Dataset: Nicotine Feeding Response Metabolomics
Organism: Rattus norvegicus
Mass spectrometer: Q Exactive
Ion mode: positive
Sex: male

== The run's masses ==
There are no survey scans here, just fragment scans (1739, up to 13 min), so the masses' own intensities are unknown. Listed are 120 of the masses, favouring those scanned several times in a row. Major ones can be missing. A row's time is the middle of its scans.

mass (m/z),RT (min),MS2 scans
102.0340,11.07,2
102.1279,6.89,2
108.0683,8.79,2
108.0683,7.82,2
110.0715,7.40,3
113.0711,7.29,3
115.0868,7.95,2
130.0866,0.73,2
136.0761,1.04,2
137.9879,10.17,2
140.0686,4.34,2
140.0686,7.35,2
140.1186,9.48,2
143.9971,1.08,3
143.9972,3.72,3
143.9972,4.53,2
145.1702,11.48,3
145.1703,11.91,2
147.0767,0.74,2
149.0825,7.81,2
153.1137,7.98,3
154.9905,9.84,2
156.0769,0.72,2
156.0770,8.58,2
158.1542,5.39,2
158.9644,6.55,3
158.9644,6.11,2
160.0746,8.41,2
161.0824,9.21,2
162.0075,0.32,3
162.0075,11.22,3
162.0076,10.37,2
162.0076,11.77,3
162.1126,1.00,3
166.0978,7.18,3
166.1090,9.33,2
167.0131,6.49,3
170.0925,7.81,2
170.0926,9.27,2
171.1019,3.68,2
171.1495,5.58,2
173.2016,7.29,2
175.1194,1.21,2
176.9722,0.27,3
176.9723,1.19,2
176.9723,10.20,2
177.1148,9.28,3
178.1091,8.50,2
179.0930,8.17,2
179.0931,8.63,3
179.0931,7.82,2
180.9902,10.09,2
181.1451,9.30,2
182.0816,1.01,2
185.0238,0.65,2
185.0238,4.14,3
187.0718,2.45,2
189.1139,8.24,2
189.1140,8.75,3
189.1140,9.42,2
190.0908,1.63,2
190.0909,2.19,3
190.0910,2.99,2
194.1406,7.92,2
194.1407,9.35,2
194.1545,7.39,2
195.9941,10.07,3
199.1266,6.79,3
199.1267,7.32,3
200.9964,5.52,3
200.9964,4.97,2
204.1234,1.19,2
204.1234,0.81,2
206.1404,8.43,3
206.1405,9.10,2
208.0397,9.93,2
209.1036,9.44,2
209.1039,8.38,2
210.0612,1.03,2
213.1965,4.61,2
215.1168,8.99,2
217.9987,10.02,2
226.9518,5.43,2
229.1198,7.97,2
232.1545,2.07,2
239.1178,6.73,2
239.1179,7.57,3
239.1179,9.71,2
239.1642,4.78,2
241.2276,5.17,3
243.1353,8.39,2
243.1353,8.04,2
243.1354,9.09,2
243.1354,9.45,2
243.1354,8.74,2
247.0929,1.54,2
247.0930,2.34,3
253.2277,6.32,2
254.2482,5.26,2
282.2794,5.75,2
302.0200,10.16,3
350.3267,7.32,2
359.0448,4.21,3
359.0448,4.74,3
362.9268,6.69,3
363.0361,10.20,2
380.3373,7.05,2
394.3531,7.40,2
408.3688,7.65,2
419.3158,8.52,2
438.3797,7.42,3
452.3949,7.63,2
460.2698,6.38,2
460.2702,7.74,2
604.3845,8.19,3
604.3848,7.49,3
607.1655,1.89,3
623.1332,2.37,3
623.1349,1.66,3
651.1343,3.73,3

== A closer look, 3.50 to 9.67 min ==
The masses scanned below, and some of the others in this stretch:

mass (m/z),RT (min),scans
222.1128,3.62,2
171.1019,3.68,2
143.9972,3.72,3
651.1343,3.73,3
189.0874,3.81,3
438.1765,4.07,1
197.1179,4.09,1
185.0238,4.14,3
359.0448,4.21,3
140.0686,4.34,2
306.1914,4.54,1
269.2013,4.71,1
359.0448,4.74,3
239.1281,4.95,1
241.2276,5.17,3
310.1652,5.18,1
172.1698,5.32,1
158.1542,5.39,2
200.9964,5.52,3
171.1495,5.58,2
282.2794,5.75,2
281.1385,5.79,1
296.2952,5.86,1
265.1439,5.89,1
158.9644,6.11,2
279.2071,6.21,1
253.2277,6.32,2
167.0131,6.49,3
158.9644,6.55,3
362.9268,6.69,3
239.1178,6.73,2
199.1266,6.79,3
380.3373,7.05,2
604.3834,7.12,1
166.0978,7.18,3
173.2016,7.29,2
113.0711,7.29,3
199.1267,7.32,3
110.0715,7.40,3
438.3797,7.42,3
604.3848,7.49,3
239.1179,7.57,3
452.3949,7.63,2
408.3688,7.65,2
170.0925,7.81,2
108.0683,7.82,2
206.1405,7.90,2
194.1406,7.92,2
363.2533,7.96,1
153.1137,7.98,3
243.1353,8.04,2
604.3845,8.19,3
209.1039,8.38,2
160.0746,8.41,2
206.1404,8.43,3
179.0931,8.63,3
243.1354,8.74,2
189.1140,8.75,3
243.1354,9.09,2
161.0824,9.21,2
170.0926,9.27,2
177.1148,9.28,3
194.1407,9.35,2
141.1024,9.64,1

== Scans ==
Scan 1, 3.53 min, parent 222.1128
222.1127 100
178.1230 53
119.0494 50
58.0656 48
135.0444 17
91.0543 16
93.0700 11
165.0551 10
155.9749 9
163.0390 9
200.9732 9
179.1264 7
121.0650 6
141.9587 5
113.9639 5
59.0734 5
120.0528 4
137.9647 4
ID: Composition C12H16NO3+; not identified further.
Annotated peaks: 58.0656 C3H8N+; 91.0543 C7H7+; 93.0700 C7H9+; 119.0494 C8H7O+; 121.0650 C8H9O+; 135.0444 C8H7O2+; 163.0390 C9H7O3+; 165.0551 C9H9O3+; 178.1230 C11H16NO+; 222.1127 C12H16NO3+ (precursor)

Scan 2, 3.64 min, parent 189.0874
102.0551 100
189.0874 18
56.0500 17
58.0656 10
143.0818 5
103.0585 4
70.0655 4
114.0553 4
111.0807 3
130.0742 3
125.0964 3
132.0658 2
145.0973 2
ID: Composition C7H13N2O4+; not identified further. Likely class: Carboxylic acids and derivatives. Possibly formed in the source.
Annotated peaks: 56.0500 C3H6N+; 58.0656 C3H8N+; 102.0551 C4H8NO2+; 143.0818 C6H11N2O2+; 189.0874 C7H13N2O4+ (precursor)

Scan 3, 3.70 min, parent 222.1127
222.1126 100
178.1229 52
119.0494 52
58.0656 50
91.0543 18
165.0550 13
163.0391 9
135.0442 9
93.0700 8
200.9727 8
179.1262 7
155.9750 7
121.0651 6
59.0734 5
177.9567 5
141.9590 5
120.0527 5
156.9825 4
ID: Composition C12H16NO3+; not identified further.
Annotated peaks: 58.0656 C3H8N+; 91.0543 C7H7+; 93.0700 C7H9+; 119.0494 C8H7O+; 121.0651 C8H9O+; 135.0442 C8H7O2+; 163.0391 C9H7O3+; 165.0550 C9H9O3+; 178.1229 C11H16NO+; 222.1126 C12H16NO3+ (precursor)

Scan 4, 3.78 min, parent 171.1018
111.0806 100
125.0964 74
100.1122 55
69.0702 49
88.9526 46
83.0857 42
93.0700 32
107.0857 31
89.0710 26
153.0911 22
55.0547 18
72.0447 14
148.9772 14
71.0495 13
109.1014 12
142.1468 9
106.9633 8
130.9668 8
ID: Likely formula C9H14O3 ([M+H]+, ion C9H15O3+).
Annotated peaks: 55.0547 C4H7+; 69.0702 C5H9+; 71.0495 C4H7O+; 83.0857 C6H11+; 93.0700 C7H9+; 107.0857 C8H11+; 109.1014 C8H13+; 111.0806 C7H11O+; 125.0964 C8H13O+; 153.0911 C9H13O2+

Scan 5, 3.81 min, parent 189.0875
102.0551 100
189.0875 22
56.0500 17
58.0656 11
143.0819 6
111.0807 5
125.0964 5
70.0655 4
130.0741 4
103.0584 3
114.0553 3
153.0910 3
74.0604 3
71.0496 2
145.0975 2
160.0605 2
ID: Composition C7H13N2O4+; not identified further. Likely class: Carboxylic acids and derivatives. Possibly formed in the source.
Annotated peaks: 56.0500 C3H6N+; 58.0656 C3H8N+; 70.0655 C4H8N+; 102.0551 C4H8NO2+; 143.0819 C6H11N2O2+; 189.0875 C7H13N2O4+ (precursor)

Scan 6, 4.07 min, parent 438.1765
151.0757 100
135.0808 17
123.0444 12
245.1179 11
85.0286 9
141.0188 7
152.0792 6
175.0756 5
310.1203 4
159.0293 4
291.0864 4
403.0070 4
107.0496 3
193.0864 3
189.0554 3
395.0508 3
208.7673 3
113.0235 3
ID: Likely formula C21H24O9 ([M+NH4]+, ion C21H28NO9+).
Annotated peaks: 85.0286 C4H5O2+; 123.0444 C7H7O2+; 135.0808 C9H11O+; 141.0188 C6H5O4+; 151.0757 C9H11O2+; 175.0756 C11H11O2+; 245.1179 C15H17O3+

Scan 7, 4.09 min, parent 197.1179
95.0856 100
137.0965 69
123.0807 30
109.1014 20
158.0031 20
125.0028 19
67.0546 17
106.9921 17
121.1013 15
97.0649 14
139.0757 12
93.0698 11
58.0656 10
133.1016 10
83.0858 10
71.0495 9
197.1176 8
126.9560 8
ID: Composition C11H17O3+; not identified further.
Annotated peaks: 67.0546 C5H7+; 71.0495 C4H7O+; 83.0858 C6H11+; 93.0698 C7H9+; 95.0856 C7H11+; 97.0649 C6H9O+; 109.1014 C8H13+; 121.1013 C9H13+; 123.0807 C8H11O+; 133.1016 C10H13+; 137.0965 C9H13O+; 139.0757 C8H11O2+; 197.1176 C11H17O3+ (precursor)

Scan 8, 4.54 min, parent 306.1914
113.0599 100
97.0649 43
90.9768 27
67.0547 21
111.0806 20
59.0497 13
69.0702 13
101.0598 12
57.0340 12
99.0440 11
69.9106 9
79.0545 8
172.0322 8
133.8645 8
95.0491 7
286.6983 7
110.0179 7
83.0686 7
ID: Likely formula C14H24O6 ([M+NH4]+, ion C14H28NO6+).
Annotated peaks: 57.0340 C3H5O+; 59.0497 C3H7O+; 67.0547 C5H7+; 69.0702 C5H9+; 79.0545 C6H7+; 95.0491 C6H7O+; 97.0649 C6H9O+; 99.0440 C5H7O2+; 101.0598 C5H9O2+; 111.0806 C7H11O+; 113.0599 C6H9O2+

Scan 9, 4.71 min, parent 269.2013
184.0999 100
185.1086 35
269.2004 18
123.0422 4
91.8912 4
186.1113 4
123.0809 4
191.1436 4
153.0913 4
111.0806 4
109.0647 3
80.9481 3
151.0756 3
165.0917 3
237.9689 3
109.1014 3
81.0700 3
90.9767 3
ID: Likely formula C18H24N2 ([M+H]+, ion C18H25N2+). Likely class: Organonitrogen compounds.
Annotated peaks: 184.0999 C12H12N2+•; 185.1086 C12H13N2+; 269.2004 C18H25N2+ (precursor)

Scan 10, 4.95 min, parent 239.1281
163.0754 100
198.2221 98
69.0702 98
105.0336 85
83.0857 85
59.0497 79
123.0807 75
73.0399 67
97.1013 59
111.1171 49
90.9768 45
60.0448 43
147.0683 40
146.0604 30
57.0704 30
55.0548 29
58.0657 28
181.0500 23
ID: Composition C13H19O4+; not identified further.
Annotated peaks: 55.0548 C4H7+; 57.0704 C4H9+; 59.0497 C3H7O+; 69.0702 C5H9+; 83.0857 C6H11+; 97.1013 C7H13+; 105.0336 C7H5O+; 111.1171 C8H15+; 123.0807 C8H11O+; 163.0754 C10H11O2+; 181.0500 C9H9O4+

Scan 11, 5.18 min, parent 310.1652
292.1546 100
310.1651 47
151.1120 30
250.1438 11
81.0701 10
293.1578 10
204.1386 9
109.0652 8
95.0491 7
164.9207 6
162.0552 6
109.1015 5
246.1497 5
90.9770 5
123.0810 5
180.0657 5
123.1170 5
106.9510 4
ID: Composition C16H24NO5+; not identified further.
Annotated peaks: 81.0701 C6H9+; 95.0491 C6H7O+; 109.0652 C7H9O+; 109.1015 C8H13+; 123.0810 C8H11O+; 123.1170 C9H15+; 151.1120 C10H15O+; 162.0552 C9H8NO2+; 180.0657 C9H10NO3+; 204.1386 C13H18NO+; 246.1497 C15H20NO2+; 250.1438 C14H20NO3+; 292.1546 C16H22NO4+; 310.1651 C16H24NO5+ (precursor)

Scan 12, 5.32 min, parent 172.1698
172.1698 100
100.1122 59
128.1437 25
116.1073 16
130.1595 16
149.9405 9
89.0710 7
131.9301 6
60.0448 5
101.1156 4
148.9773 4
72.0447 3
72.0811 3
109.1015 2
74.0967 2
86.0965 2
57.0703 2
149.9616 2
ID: Likely formula C10H21NO ([M+H]+, ion C10H22NO+).
Annotated peaks: 60.0448 C2H6NO+; 72.0447 C3H6NO+; 72.0811 C4H10N+; 74.0967 C4H12N+; 100.1122 C6H14N+; 109.1015 C8H13+; 116.1073 C6H14NO+; 128.1437 C8H18N+; 130.1595 C8H20N+; 172.1698 C10H22NO+ (precursor)

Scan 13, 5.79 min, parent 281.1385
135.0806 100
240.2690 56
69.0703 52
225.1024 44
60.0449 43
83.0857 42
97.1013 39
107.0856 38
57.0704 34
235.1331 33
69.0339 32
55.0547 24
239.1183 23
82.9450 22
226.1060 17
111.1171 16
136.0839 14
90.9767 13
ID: Composition C15H21O5+; not identified further.
Annotated peaks: 55.0547 C4H7+; 57.0704 C4H9+; 69.0339 C4H5O+; 69.0703 C5H9+; 83.0857 C6H11+; 97.1013 C7H13+; 107.0856 C8H11+; 111.1171 C8H15+; 135.0806 C9H11O+; 235.1331 C14H19O3+

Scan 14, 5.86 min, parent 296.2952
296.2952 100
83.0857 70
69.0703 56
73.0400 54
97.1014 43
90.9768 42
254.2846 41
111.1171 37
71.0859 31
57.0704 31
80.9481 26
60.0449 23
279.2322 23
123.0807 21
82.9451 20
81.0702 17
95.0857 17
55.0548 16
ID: Composition C19H38NO+; not identified further.
Annotated peaks: 55.0548 C4H7+; 57.0704 C4H9+; 60.0449 C2H6NO+; 69.0703 C5H9+; 71.0859 C5H11+; 81.0702 C6H9+; 83.0857 C6H11+; 95.0857 C7H11+; 97.1014 C7H13+; 111.1171 C8H15+; 123.0807 C8H11O+; 254.2846 C17H36N+; 296.2952 C19H38NO+ (precursor)

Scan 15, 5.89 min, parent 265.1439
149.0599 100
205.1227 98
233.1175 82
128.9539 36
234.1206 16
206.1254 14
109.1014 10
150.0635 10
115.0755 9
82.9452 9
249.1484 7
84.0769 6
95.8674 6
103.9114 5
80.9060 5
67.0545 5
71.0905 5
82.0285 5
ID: Likely formula C15H20O4 ([M+H]+, ion C15H21O4+). Likely class: Organooxygen compounds.
Annotated peaks: 67.0545 C5H7+; 109.1014 C8H13+; 115.0755 C6H11O2+; 149.0599 C9H9O2+; 205.1227 C13H17O2+; 233.1175 C14H17O3+
Chance of each structure for C15H20O4 [M+H]+: methyl 6-(4-ethoxyphenyl)-6-oxohexanoate, CCOc1ccc(C(=O)CCCCC(=O)OC)cc1: 0.07; CCOc1ccc(C(=O)CC(C)CC(=O)OC)cc1 (in silico): 0.04; something else: 0.89

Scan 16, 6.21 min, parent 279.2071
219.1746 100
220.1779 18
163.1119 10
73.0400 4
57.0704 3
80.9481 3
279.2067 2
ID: Likely formula C16H26N2O2 ([M+H]+, ion C16H27N2O2+). Likely class: Benzene and substituted derivatives.
Annotated peaks: 163.1119 C11H15O+; 219.1746 C15H23O+; 279.2067 C16H27N2O2+ (precursor)

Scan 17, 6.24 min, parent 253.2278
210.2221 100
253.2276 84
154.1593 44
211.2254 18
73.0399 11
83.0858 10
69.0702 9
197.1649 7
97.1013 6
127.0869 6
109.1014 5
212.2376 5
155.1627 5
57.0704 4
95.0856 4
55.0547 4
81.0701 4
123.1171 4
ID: Best ion formula, uncertain: C15H29N2O+.
Annotated peaks: 55.0547 C4H7+; 57.0704 C4H9+; 69.0702 C5H9+; 73.0399 C2H5N2O+; 83.0858 C6H11+; 95.0856 C7H11+; 97.1013 C7H13+; 109.1014 C8H13+; 127.0869 C6H11N2O+; 154.1593 C10H20N+; 197.1649 C11H21N2O+; 210.2221 C14H28N+; 253.2276 C15H29N2O+ (precursor)

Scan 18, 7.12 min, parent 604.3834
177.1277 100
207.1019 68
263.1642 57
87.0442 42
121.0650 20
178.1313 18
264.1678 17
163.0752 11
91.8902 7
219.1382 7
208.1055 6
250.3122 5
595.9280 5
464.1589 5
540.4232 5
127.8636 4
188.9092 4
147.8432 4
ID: [M+NH4]+ of C34H50O8, probably Cc1cc(CCC(=O)OCCOCCOCCOC(=O)CCc2cc(C)c(O)c(C(C)(C)C)c2)cc(C(C)(C)C)c1O. Likely class: Benzene and substituted derivatives.
Annotated peaks: 87.0442 C4H7O2+; 121.0650 C8H9O+; 163.0752 C10H11O2+; 177.1277 C12H17O+ from *Cc1cc(C)c(O)c(C(C)(C)C)c1; 207.1019 C12H15O3+; 219.1382 C14H19O2+ from *C(=O)CCc1cc(C)c(O)c(C(C)(C)C)c1; 263.1642 C16H23O3+ from *CCOC(=O)CCc1cc(C)c(O)c(C(C)(C)C)c1
Chance of each structure for C34H50O8 [M+NH4]+: Cc1cc(CCC(=O)OCCOCCOCCOC(=O)CCc2cc(C)c(O)c(C(C)(C)C)c2)cc(C(C)(C)C)c1O: 0.85; something else: 0.15

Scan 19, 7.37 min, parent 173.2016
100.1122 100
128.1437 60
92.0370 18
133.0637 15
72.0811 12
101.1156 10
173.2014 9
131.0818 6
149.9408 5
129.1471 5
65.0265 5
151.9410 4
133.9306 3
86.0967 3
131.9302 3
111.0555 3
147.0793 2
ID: Likely formula C10H24N2 ([M+H]+, ion C10H25N2+). Likely class: Organonitrogen compounds.
Annotated peaks: 72.0811 C4H10N+; 100.1122 C6H14N+; 128.1437 C8H18N+; 173.2014 C10H25N2+ (precursor)

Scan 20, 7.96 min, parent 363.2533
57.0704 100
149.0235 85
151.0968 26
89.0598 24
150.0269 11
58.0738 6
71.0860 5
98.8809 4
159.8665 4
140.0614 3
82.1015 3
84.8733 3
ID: Likely formula C22H34O4 ([M+H]+, ion C22H35O4+). Likely class: Benzene and substituted derivatives.
Annotated peaks: 57.0704 C4H9+; 71.0860 C5H11+; 149.0235 C8H5O3+; 151.0968 C6H15O4+
Chance of each structure for C22H34O4 [M+H]+: Diisoheptyl phthalate, CC(C)CCCCOC(=O)c1ccccc1C(=O)OCCCCC(C)C: 0.25; Diheptyl phthalate, CCCCCCCOC(=O)c1ccccc1C(=O)OCCCCCCC: 0.10; bis(2-ethylpentyl) benzene-1,2-dicarboxylate, CCCC(CC)COC(=O)c1ccccc1C(=O)OCC(CC)CCC: 0.03; bis(2,4-dimethylpentan-3-yl) benzene-1,2-dicarboxylate, CC(C)C(OC(=O)c1ccccc1C(=O)OC(C(C)C)C(C)C)C(C)C: 0.03; bis(3-ethylpentan-3-yl) benzene-1,2-dicarboxylate, CCC(CC)(CC)OC(=O)c1ccccc1C(=O)OC(CC)(CC)CC: 0.03; something else: 0.56

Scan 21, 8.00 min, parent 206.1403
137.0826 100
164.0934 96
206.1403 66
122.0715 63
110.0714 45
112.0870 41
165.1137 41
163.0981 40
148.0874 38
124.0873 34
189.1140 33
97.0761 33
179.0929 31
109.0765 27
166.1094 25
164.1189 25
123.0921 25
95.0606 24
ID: Best ion formula, uncertain: C10H16N5+.
Annotated peaks: 95.0606 C5H7N2+; 97.0761 C5H9N2+; 109.0765 C6H9N2+; 110.0714 C5H8N3+; 112.0870 C5H10N3+; 122.0715 C6H8N3+; 123.0921 C7H11N2+; 124.0873 C6H10N3+; 137.0826 C6H9N4+; 148.0874 C8H10N3+; 163.0981 C8H11N4+; 164.0934 C7H10N5+; 164.1189 C9H14N3+; 165.1137 C8H13N4+; 166.1094 C7H12N5+; 189.1140 C10H13N4+; 206.1403 C10H16N5+ (precursor)

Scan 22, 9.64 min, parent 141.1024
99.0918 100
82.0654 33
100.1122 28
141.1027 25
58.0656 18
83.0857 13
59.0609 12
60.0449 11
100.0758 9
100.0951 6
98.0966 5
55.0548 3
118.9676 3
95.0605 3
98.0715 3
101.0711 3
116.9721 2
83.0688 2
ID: Composition C7H13N2O+; not identified further.
Annotated peaks: 58.0656 C3H8N+; 59.0609 C2H7N2+; 60.0449 C2H6NO+; 82.0654 C5H8N+; 83.0857 C6H11+; 98.0966 C6H12N+; 99.0918 C5H11N2+; 100.0758 C5H10NO+; 141.1027 C7H13N2O+ (precursor)

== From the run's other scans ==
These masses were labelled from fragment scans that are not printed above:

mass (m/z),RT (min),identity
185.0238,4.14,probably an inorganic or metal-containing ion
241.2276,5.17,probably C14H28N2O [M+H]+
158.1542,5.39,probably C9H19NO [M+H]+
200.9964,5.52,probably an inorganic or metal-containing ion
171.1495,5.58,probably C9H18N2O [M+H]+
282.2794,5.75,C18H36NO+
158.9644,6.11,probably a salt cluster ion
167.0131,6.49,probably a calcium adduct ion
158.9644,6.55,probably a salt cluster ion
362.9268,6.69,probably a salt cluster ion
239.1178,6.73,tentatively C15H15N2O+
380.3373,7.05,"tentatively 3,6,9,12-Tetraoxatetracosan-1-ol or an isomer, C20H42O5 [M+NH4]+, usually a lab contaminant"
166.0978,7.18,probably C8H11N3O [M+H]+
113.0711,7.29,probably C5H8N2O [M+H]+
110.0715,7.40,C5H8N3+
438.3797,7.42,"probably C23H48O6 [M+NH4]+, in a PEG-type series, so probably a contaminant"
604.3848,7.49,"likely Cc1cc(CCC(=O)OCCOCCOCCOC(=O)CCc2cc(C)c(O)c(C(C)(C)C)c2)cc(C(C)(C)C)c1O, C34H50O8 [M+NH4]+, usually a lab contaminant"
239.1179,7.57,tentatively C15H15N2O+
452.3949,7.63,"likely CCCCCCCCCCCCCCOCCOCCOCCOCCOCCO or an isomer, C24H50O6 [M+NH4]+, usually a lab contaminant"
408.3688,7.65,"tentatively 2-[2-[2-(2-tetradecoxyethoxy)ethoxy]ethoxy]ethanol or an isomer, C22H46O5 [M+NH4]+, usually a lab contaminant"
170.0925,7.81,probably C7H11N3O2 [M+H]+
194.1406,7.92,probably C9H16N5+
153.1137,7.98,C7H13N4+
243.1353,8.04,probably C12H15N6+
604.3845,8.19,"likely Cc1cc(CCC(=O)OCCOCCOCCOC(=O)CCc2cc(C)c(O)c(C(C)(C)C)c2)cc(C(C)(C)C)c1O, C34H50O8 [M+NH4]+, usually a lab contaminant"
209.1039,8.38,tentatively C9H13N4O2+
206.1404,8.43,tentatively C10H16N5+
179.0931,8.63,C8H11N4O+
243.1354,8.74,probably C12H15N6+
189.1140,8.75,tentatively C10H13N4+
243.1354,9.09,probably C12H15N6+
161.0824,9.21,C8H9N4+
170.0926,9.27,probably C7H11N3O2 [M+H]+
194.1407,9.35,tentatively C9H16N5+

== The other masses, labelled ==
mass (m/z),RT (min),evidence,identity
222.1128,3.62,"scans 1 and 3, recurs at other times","C12H16NO3+ (perhaps background, or a peak's tail)"
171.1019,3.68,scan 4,probably C9H14O3 [M+H]+
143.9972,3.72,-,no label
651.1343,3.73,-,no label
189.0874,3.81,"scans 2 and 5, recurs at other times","C7H13N2O4+ (perhaps background, or a peak's tail)"
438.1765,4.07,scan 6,probably C21H24O9 [M+NH4]+
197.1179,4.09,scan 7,C11H17O3+
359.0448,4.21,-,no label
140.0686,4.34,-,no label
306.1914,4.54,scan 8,probably C14H24O6 [M+NH4]+
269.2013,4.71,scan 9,probably C18H24N2 [M+H]+
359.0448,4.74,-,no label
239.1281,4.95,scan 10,C13H19O4+
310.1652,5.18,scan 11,C16H24NO5+
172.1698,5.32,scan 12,probably C10H21NO [M+H]+
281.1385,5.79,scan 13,C15H21O5+
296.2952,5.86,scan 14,C19H38NO+
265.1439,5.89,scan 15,probably C15H20O4 [M+H]+
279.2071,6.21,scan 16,probably C16H26N2O2 [M+H]+
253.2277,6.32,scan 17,tentatively C15H29N2O+
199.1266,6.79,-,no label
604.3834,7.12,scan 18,"likely Cc1cc(CCC(=O)OCCOCCOCCOC(=O)CCc2cc(C)c(O)c(C(C)(C)C)c2)cc(C(C)(C)C)c1O, C34H50O8 [M+NH4]+, usually a lab contaminant"
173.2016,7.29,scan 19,probably C10H24N2 [M+H]+
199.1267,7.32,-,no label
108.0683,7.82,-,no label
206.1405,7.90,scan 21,tentatively C10H16N5+
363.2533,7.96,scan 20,probably C22H34O4 [M+H]+
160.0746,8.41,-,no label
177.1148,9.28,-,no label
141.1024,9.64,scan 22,C7H13N2O+